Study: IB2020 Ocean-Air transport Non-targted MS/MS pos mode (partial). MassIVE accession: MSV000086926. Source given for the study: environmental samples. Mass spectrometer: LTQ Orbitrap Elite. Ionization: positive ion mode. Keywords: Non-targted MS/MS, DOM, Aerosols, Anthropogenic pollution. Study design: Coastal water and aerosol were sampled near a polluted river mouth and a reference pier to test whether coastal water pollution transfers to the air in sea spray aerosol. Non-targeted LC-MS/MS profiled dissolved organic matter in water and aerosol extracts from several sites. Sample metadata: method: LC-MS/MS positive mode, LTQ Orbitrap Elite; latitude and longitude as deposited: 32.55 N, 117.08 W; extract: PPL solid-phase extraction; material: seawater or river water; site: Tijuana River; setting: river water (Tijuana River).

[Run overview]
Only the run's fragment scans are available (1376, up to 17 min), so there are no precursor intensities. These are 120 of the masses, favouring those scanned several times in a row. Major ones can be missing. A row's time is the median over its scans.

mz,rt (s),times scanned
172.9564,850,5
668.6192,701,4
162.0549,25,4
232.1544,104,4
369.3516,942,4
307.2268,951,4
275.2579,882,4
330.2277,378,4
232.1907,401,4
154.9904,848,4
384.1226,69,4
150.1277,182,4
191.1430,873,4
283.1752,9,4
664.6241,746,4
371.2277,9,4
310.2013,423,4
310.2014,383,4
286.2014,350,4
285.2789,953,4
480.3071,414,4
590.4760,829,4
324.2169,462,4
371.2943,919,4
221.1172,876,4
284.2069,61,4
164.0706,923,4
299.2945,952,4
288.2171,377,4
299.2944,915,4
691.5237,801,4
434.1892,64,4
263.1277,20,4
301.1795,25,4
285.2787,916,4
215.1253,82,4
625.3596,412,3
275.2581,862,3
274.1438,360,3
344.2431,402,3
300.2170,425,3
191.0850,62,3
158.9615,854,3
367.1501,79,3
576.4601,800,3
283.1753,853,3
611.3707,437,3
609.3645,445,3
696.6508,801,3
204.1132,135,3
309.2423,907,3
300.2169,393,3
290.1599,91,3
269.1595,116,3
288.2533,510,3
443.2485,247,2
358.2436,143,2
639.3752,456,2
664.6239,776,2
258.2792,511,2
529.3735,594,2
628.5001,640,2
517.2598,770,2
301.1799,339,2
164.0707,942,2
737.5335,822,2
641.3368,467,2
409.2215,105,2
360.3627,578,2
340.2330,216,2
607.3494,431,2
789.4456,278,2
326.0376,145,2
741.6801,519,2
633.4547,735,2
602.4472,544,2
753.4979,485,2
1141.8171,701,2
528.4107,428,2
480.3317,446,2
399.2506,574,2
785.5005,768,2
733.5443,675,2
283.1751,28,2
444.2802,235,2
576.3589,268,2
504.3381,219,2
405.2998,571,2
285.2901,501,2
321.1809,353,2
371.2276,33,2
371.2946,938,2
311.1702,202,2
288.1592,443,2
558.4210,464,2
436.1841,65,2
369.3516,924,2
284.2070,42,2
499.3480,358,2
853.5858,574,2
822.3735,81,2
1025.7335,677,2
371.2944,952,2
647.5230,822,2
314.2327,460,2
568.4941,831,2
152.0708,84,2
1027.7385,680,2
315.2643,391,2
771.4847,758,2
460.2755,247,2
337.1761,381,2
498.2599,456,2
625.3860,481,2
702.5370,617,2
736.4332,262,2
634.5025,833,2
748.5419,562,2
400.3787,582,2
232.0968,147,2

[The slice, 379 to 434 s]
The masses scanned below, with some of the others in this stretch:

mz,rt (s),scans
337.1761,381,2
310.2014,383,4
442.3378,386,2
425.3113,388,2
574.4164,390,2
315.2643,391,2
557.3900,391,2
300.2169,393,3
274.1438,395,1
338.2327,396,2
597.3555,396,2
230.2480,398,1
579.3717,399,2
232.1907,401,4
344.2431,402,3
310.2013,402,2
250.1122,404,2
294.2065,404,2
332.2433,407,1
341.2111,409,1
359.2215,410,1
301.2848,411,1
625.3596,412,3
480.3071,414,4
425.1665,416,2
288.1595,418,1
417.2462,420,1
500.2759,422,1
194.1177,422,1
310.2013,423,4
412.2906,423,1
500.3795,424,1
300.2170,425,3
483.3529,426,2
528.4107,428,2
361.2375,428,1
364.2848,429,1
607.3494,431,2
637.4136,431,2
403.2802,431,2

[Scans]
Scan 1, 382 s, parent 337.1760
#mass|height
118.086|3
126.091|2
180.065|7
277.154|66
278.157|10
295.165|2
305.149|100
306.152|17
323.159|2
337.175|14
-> Tentative composition C17H25N2O5+.
Peaks: 180.065: C9H10NO3+; 277.154: C15H21N2O3+ (loss of C2H4O2); 305.149: C16H21N2O4+ (loss of CH4O); 337.175: C17H25N2O5+ precursor

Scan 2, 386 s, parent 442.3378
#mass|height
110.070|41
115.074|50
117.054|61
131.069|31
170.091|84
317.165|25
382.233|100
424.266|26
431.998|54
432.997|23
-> Tentative composition C21H48NO8+. A better scan would help confirm this.

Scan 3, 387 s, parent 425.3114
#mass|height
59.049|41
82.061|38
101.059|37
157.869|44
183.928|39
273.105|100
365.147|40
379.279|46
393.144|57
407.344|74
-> The ion is C21H45O8+. A better scan would help confirm this.

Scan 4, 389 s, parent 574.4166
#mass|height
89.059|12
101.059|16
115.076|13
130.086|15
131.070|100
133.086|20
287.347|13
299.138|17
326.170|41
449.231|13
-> C27H60NO11+; most likely C27H56O11 as [M+NH4]+. No structure assigned. A better scan would help confirm this.
Peaks: 89.059: C4H9O2+; 101.059: C5H9O2+; 115.076: C6H11O2+; 131.070: C6H11O3+; 133.086: C6H13O3+

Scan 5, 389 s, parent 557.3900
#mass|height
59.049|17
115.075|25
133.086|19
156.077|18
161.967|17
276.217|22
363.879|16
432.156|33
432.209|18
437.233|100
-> Small ions: 133.086 C6H13O3+, 115.075 C6H11O2+, 59.049 C3H7O+. No formula scored well. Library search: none.

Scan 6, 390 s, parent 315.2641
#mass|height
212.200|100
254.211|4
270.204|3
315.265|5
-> Tentative composition C17H35N2O3+.
Peaks: 212.200: C13H26NO+; 254.211: C15H28NO2+ (loss of C2H7NO); 315.265: C17H35N2O3+ precursor

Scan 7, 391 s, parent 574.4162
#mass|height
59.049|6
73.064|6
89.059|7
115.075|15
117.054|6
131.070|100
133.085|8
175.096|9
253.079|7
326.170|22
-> C27H60NO11+; most likely C27H56O11 as [M+NH4]+. No structure assigned. Class: Organooxygen compounds.
Peaks: 59.049: C3H7O+; 73.064: C4H9O+; 89.059: C4H9O2+; 115.075: C6H11O2+; 117.054: C5H9O3+; 131.070: C6H11O3+; 133.085: C6H13O3+; 175.096: C8H15O4+
Chance of each structure for C27H56O11 [M+NH4]+: CCCCCCCOCCOCCOCCOCCOCCOCCOCCOCCOCCOCCO (18%); CCCCCCOCCOCCOCCOCCOCCOCCOCCOCCOCCOCCOC (4%); not listed (78%)

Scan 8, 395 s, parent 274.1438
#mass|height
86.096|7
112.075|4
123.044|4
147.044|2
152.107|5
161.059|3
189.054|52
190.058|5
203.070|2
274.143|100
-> [M+H]+ of C16H19NO3; best candidate, uncertain: O=C(C=CC=Cc1ccc(O)c(O)c1)N1CCCCC1.
Peaks: 86.096: C5H12N+; 112.075: C6H10NO+; 123.044: C7H7O2+; 152.107: C9H14NO+; 161.059: C10H9O2+; 189.054: C11H9O3+ (loss of C5H11N); 274.143: C16H20NO3+ precursor
Chance of each structure for C16H19NO3 [M+H]+: O=C(C=CC=Cc1ccc(O)c(O)c1)N1CCCCC1 (66%); not listed (34%)

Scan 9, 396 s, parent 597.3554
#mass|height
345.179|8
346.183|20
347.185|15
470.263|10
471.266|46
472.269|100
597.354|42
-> C33H47N4O6+; most likely C33H46N4O6 as [M+H]+. No structure assigned. The selected precursor is its M+2 isotope peak.

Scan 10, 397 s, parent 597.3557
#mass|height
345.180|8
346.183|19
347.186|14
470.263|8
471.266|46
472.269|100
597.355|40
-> C33H47N4O6+; most likely C33H46N4O6 as [M+H]+. No structure assigned. The selected precursor is its M+2 isotope peak.

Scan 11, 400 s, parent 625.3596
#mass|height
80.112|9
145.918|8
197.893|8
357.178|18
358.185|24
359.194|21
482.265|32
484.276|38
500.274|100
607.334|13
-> C34H49N4O7+; most likely C34H48N4O7 as [M+H]+. No structure assigned. A better scan would help confirm this.
Peaks: 358.185: C17H28NO7+; 359.194: C20H27N2O4+; 482.265: C29H38O6+•; 500.274: C27H38N3O6+

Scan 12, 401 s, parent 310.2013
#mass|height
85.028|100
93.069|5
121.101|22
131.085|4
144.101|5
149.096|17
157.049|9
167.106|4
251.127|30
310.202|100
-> Lipid: CAR 10:3 (C17H27NO4, [M+H]+).
Peaks: 85.028: C4H5O2+; 93.069: C7H9+; 121.101: C9H13+; 144.101: C7H14NO2+; 149.096: C10H13O+; 157.049: C7H9O4+; 167.106: C10H15O2+; 251.127: C14H19O4+ (loss of C3H9N); 310.202: C17H28NO4+ precursor

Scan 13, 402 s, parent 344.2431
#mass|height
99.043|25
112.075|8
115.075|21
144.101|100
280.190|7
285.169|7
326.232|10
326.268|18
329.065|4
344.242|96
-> The ion is C18H34NO5+.
Peaks: 99.043: C5H7O2+; 112.075: C6H10NO+; 115.075: C6H11O2+; 144.101: C7H14NO2+; 280.190: C16H26NO3+; 285.169: C15H25O5+ (loss of C3H9N); 326.232: C18H32NO4+ (loss of H2O); 344.242: C18H34NO5+ precursor

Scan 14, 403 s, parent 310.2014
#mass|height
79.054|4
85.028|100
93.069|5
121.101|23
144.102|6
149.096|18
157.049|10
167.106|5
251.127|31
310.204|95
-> Level 3: CAR 10:3 | C17H27NO4 | [M+H]+.
Peaks: 79.054: C6H7+; 85.028: C4H5O2+; 93.069: C7H9+; 121.101: C9H13+; 144.102: C7H14NO2+; 149.096: C10H13O+; 157.049: C7H9O4+; 167.106: C10H15O2+; 251.127: C14H19O4+ (loss of C3H9N)

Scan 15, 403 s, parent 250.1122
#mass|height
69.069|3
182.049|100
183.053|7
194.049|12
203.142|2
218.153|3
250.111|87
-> [M+H]+ of C11H15N5S; best candidate, uncertain: N-(3-methylbut-2-enyl)-2-methylsulfanyl-7H-purin-6-amine, CSc1nc(NCC=C(C)C)c2[nH]cnc2n1.
Peaks: 182.049: C6H8N5S+ (loss of C5H8); 194.049: C7H8N5S+ (loss of C4H8); 250.111: C11H16N5S+ precursor
Chance of each structure for C11H15N5S [M+H]+: N-(3-methylbut-2-enyl)-2-methylsulfanyl-7H-purin-6-amine, CSc1nc(NCC=C(C)C)c2[nH]cnc2n1 (61%); not listed (39%)

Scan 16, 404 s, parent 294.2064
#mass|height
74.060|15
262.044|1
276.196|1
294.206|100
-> C17H28NO3+; most likely C17H27NO3 as [M+H]+. No structure assigned.
Peaks: 74.060: C3H8NO+; 294.206: C17H28NO3+ precursor

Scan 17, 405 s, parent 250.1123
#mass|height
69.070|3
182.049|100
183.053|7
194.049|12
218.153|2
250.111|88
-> [M+H]+ of C11H15N5S; best candidate, uncertain: N-(3-methylbut-2-enyl)-2-methylsulfanyl-7H-purin-6-amine, CSc1nc(NCC=C(C)C)c2[nH]cnc2n1.
Peaks: 182.049: C6H8N5S+ (loss of C5H8); 194.049: C7H8N5S+ (loss of C4H8); 250.111: C11H16N5S+ precursor
Chance of each structure for C11H15N5S [M+H]+: N-(3-methylbut-2-enyl)-2-methylsulfanyl-7H-purin-6-amine, CSc1nc(NCC=C(C)C)c2[nH]cnc2n1 (62%); not listed (38%)

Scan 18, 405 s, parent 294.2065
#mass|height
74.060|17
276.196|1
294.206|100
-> C17H28NO3+; most likely C17H27NO3 as [M+H]+. No structure assigned. Class: Prenol lipids.
Peaks: 74.060: C3H8NO+; 294.206: C17H28NO3+ precursor
Chance of each structure for C17H27NO3 [M+H]+: C=C1CCCC2(C)CC3OC(=O)C(CNCCO)C3CC12 (in silico) (16%); not listed (84%)

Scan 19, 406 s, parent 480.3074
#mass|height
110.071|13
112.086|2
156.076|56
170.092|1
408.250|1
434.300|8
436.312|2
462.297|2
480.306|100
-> C25H42N3O6+; most likely C25H41N3O6 as [M+H]+. No structure assigned.
Peaks: 110.071: C5H8N3+; 156.076: C6H10N3O2+; 434.300: C24H40N3O4+ (loss of CH2O2); 480.306: C25H42N3O6+ precursor

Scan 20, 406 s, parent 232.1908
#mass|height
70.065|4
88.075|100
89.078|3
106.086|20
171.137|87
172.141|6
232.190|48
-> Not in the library, but it fragments like Lauryl diethanolamide (CCCCCCCCCCCC(=O)N(CCO)CCO) offset by -56.0626 = -C4H8. Ion C12H26NO3+, neutral C12H25NO3. Suggests C4H8 fewer (shorter chain). Treat the relationship as a lead only.
Peaks: 70.065: C4H8N+; 88.075: C4H10NO+; 106.086: C4H12NO2+; 171.137: C10H19O2+ (loss of C2H7NO); 232.190: C12H26NO3+ precursor

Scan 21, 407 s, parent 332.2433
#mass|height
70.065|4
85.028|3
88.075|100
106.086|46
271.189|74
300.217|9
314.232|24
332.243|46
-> C17H34NO5+; most likely C17H33NO5 as [M+H]+. No structure assigned.
Peaks: 70.065: C4H8N+; 88.075: C4H10NO+; 106.086: C4H12NO2+; 271.189: C15H27O4+ (loss of C2H7NO); 314.232: C17H32NO4+ (loss of H2O); 332.243: C17H34NO5+ precursor
Chance of each structure for C17H33NO5 [M+H]+: O=C(O)CCCCCCCCCCCC(=O)OCCNCCO (in silico) (21%); not listed (79%)

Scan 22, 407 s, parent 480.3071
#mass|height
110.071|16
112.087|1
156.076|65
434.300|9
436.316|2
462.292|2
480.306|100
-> C25H42N3O6+; most likely C25H41N3O6 as [M+H]+. No structure assigned.
Peaks: 110.071: C5H8N3+; 156.076: C6H10N3O2+; 434.300: C24H40N3O4+ (loss of CH2O2); 480.306: C25H42N3O6+ precursor

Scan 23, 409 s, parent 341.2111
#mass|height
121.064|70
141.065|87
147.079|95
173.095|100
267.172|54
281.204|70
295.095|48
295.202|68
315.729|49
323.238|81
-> The ion is C22H29O3+.

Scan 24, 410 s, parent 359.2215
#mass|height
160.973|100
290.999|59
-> The ion is C22H31O4+. A better scan would help confirm this.

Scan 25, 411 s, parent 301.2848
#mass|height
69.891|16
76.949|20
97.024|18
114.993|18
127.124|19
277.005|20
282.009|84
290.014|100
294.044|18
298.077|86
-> The ion is C17H37N2O2+. A better scan would help confirm this.

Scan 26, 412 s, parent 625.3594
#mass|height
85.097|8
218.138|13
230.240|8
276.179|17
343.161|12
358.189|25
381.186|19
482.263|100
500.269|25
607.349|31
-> C34H49N4O7+; most likely C34H48N4O7 as [M+H]+. No structure assigned. Class: Tetrapyrroles and derivatives. A better scan would help confirm this.
Peaks: 218.138: C10H20NO4+; 276.179: C13H26NO5+; 358.189: C23H24N3O+; 482.263: C27H36N3O5+

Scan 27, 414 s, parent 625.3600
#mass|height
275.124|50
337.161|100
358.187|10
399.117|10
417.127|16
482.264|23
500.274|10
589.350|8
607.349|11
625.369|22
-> C34H49N4O7+; most likely C34H48N4O7 as [M+H]+. No structure assigned. A better scan would help confirm this.
Peaks: 275.124: C14H17N3O3+•; 337.161: C16H23N3O5+•; 399.117: C20H19N2O7+; 482.264: C29H38O6+•; 500.274: C27H38N3O6+

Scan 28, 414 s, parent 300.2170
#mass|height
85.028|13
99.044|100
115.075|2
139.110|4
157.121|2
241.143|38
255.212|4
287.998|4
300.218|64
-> Neutral losses: C3H9N to 241.143. Formula candidates: C16H30NO4+, score 0.72. If right, neutral C16H29NO4, [M+H]+. Under C16H30NO4+: peaks explained: 241.143 C13H21O4+, 99.044 C5H7O2+, 85.028 C4H5O2+. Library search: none.

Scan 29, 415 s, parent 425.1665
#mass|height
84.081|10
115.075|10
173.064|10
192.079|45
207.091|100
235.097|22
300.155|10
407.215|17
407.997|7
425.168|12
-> Small ions: 115.075 C6H11O2+, 84.081 C5H10N+. No formula scored well. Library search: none.

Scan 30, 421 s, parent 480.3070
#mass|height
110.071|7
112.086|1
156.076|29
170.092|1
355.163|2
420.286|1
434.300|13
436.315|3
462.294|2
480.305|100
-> C25H42N3O6+; most likely C25H41N3O6 as [M+H]+. No structure assigned.
Peaks: 110.071: C5H8N3+; 156.076: C6H10N3O2+; 434.300: C24H40N3O4+ (loss of CH2O2); 436.315: C24H42N3O4+ (loss of CO2); 462.294: C25H40N3O5+ (loss of H2O); 480.305: C25H42N3O6+ precursor

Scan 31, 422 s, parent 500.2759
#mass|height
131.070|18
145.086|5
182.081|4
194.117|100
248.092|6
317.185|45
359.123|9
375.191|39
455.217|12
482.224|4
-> Tentative composition C27H38N3O6+.
Peaks: 131.070: C6H11O3+; 145.086: C7H13O3+; 182.081: C9H12NO3+; 194.117: C11H16NO2+; 317.185: C18H25N2O3+; 359.123: C18H19N2O6+; 375.191: C20H27N2O5+

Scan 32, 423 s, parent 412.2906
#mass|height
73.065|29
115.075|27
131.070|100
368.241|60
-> C19H42NO8+; most likely C19H38O8 as [M+NH4]+. No structure assigned. A better scan would help confirm this.
Peaks: 73.065: C4H9O+; 115.075: C6H11O2+; 131.070: C6H11O3+

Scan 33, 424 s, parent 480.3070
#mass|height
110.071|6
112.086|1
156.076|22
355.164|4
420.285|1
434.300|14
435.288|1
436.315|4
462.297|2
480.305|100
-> C25H42N3O6+; most likely C25H41N3O6 as [M+H]+. No structure assigned.
Peaks: 110.071: C5H8N3+; 112.086: C5H10N3+; 156.076: C6H10N3O2+; 434.300: C24H40N3O4+ (loss of CH2O2); 436.315: C24H42N3O4+ (loss of CO2); 480.305: C25H42N3O6+ precursor

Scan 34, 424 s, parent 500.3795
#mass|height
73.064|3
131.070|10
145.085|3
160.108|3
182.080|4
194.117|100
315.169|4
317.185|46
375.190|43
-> The ion is C24H54NO9+. Class: Organooxygen compounds. A better scan would help confirm this.
Peaks: 131.070: C6H11O3+; 182.080: C9H12NO3+; 194.117: C11H16NO2+

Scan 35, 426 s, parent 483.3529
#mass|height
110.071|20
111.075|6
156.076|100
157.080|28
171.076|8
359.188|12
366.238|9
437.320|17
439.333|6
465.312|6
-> Tentative composition C24H51O9+. A better scan would help confirm this.

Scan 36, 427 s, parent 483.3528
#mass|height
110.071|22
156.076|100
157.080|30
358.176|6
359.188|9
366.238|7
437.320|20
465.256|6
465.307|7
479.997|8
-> The ion is C24H51O9+. A better scan would help confirm this.

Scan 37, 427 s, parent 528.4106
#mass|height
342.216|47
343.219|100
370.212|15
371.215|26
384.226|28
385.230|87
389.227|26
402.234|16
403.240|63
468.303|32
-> C26H58NO9+; most likely C26H54O9 as [M+NH4]+. No structure assigned.

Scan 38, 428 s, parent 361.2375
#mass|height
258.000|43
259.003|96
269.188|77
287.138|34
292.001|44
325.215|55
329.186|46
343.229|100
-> C22H33O4+; most likely C22H32O4 as [M+H]+. No structure assigned.

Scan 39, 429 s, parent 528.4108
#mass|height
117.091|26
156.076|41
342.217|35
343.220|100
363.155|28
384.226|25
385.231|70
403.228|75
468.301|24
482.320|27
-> The ion is C26H58NO9+. A better scan would help confirm this.

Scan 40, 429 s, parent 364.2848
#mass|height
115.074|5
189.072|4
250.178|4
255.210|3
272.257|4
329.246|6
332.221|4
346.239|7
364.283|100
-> Tentative composition C22H38NO3+.
Peaks: 115.074: C6H11O2+; 250.178: C15H24NO2+; 255.210: C19H27+; 272.257: C16H34NO2+ (loss of C6H4O); 329.246: C22H33O2+ (loss of H2O + NH3); 364.283: C22H38NO3+ precursor

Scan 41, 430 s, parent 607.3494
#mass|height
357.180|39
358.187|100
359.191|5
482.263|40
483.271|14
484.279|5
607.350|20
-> Tentative composition C34H47N4O6+.
Peaks: 357.180: C20H25N2O4+; 358.187: C20H26N2O4+•; 482.263: C27H36N3O5+; 484.279: C27H38N3O5+; 607.350: C34H47N4O6+ precursor
Chance of each structure for C34H46N4O6 [M+H]+: CCC1=C(C)C(Cc2[nH]c(C=C3N=C(CC4NC(=O)C(C)C4CC)C(C)=C3CCC(=O)O)c(CCC(=O)OC)c2C)NC1=O (in silico) (14%); CCC1=C(C)C(Cc2[nH]c(C=C3N=C(CC4NC(=O)C(C)C4CC)C(C)=C3CCC(=O)OC)c(CCC(=O)O)c2C)NC1=O (in silico) (3%); not listed (83%)

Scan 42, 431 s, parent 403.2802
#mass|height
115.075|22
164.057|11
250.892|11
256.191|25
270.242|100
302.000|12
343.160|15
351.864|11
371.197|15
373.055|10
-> Small ions: 115.075 C6H11O2+. Formula candidates: C20H39N2O6+, score 0.08. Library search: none.

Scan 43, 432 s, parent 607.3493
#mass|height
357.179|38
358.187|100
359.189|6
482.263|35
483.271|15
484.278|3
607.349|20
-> Tentative composition C34H47N4O6+.
Peaks: 357.179: C20H25N2O4+; 358.187: C20H26N2O4+•; 482.263: C27H36N3O5+; 607.349: C34H47N4O6+ precursor
Chance of each structure for C34H46N4O6 [M+H]+: CCC1=C(C)C(Cc2[nH]c(C=C3N=C(CC4NC(=O)C(C)C4CC)C(C)=C3CCC(=O)O)c(CCC(=O)OC)c2C)NC1=O (in silico) (14%); CCC1=C(C)C(Cc2[nH]c(C=C3N=C(CC4NC(=O)C(C)C4CC)C(C)=C3CCC(=O)OC)c(CCC(=O)O)c2C)NC1=O (in silico) (3%); not listed (83%)

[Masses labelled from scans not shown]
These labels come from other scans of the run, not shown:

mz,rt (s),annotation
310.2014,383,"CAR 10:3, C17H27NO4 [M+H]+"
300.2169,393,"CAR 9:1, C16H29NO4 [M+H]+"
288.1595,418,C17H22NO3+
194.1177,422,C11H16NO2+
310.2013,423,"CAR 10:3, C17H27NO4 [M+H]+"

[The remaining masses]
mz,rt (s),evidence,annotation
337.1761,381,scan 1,tentatively C17H25N2O5+
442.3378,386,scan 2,tentatively C21H48NO8+
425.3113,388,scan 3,probably C21H45O8+
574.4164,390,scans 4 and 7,probably C27H56O11 [M+NH4]+
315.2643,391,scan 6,tentatively C17H35N2O3+
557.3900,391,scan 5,unknown
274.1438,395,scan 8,"tentatively O=C(C=CC=Cc1ccc(O)c(O)c1)N1CCCCC1, C16H19NO3 [M+H]+"
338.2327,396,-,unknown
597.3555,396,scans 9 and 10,perhaps an isotope peak of C33H47N4O6+
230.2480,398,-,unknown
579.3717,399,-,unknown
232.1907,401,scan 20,C12H26NO3+
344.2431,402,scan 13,C18H34NO5+
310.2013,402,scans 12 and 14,"CAR 10:3, C17H27NO4 [M+H]+"
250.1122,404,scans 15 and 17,"tentatively N-(3-methylbut-2-enyl)-2-methylsulfanyl-7H-purin-6-amine, C11H15N5S [M+H]+"
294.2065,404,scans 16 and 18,probably C17H27NO3 [M+H]+
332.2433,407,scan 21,probably C17H33NO5 [M+H]+
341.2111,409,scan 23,probably C22H29O3+
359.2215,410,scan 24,probably C22H31O4+
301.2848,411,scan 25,probably C17H37N2O2+
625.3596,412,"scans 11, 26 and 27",probably C34H48N4O7 [M+H]+
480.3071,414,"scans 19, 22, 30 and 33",probably C25H41N3O6 [M+H]+
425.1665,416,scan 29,unknown
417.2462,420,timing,probably [M+Na]+ of the molecule that gives 412.2906 (C19H38O8)
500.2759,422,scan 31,tentatively C27H38N3O6+
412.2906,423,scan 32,probably C19H38O8 [M+NH4]+
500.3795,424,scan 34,probably C24H54NO9+
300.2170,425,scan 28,unknown
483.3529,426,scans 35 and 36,tentatively C24H51O9+
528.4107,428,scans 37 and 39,probably C26H54O9 [M+NH4]+
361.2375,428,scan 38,probably C22H32O4 [M+H]+
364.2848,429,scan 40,tentatively C22H38NO3+
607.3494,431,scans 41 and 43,tentatively C34H47N4O6+
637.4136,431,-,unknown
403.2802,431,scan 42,unknown

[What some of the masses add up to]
- At 423 s, 2 masses probably come from one molecule, C19H38O8: 412.2906 [M+NH4]+ and 417.2462 [M+Na]+.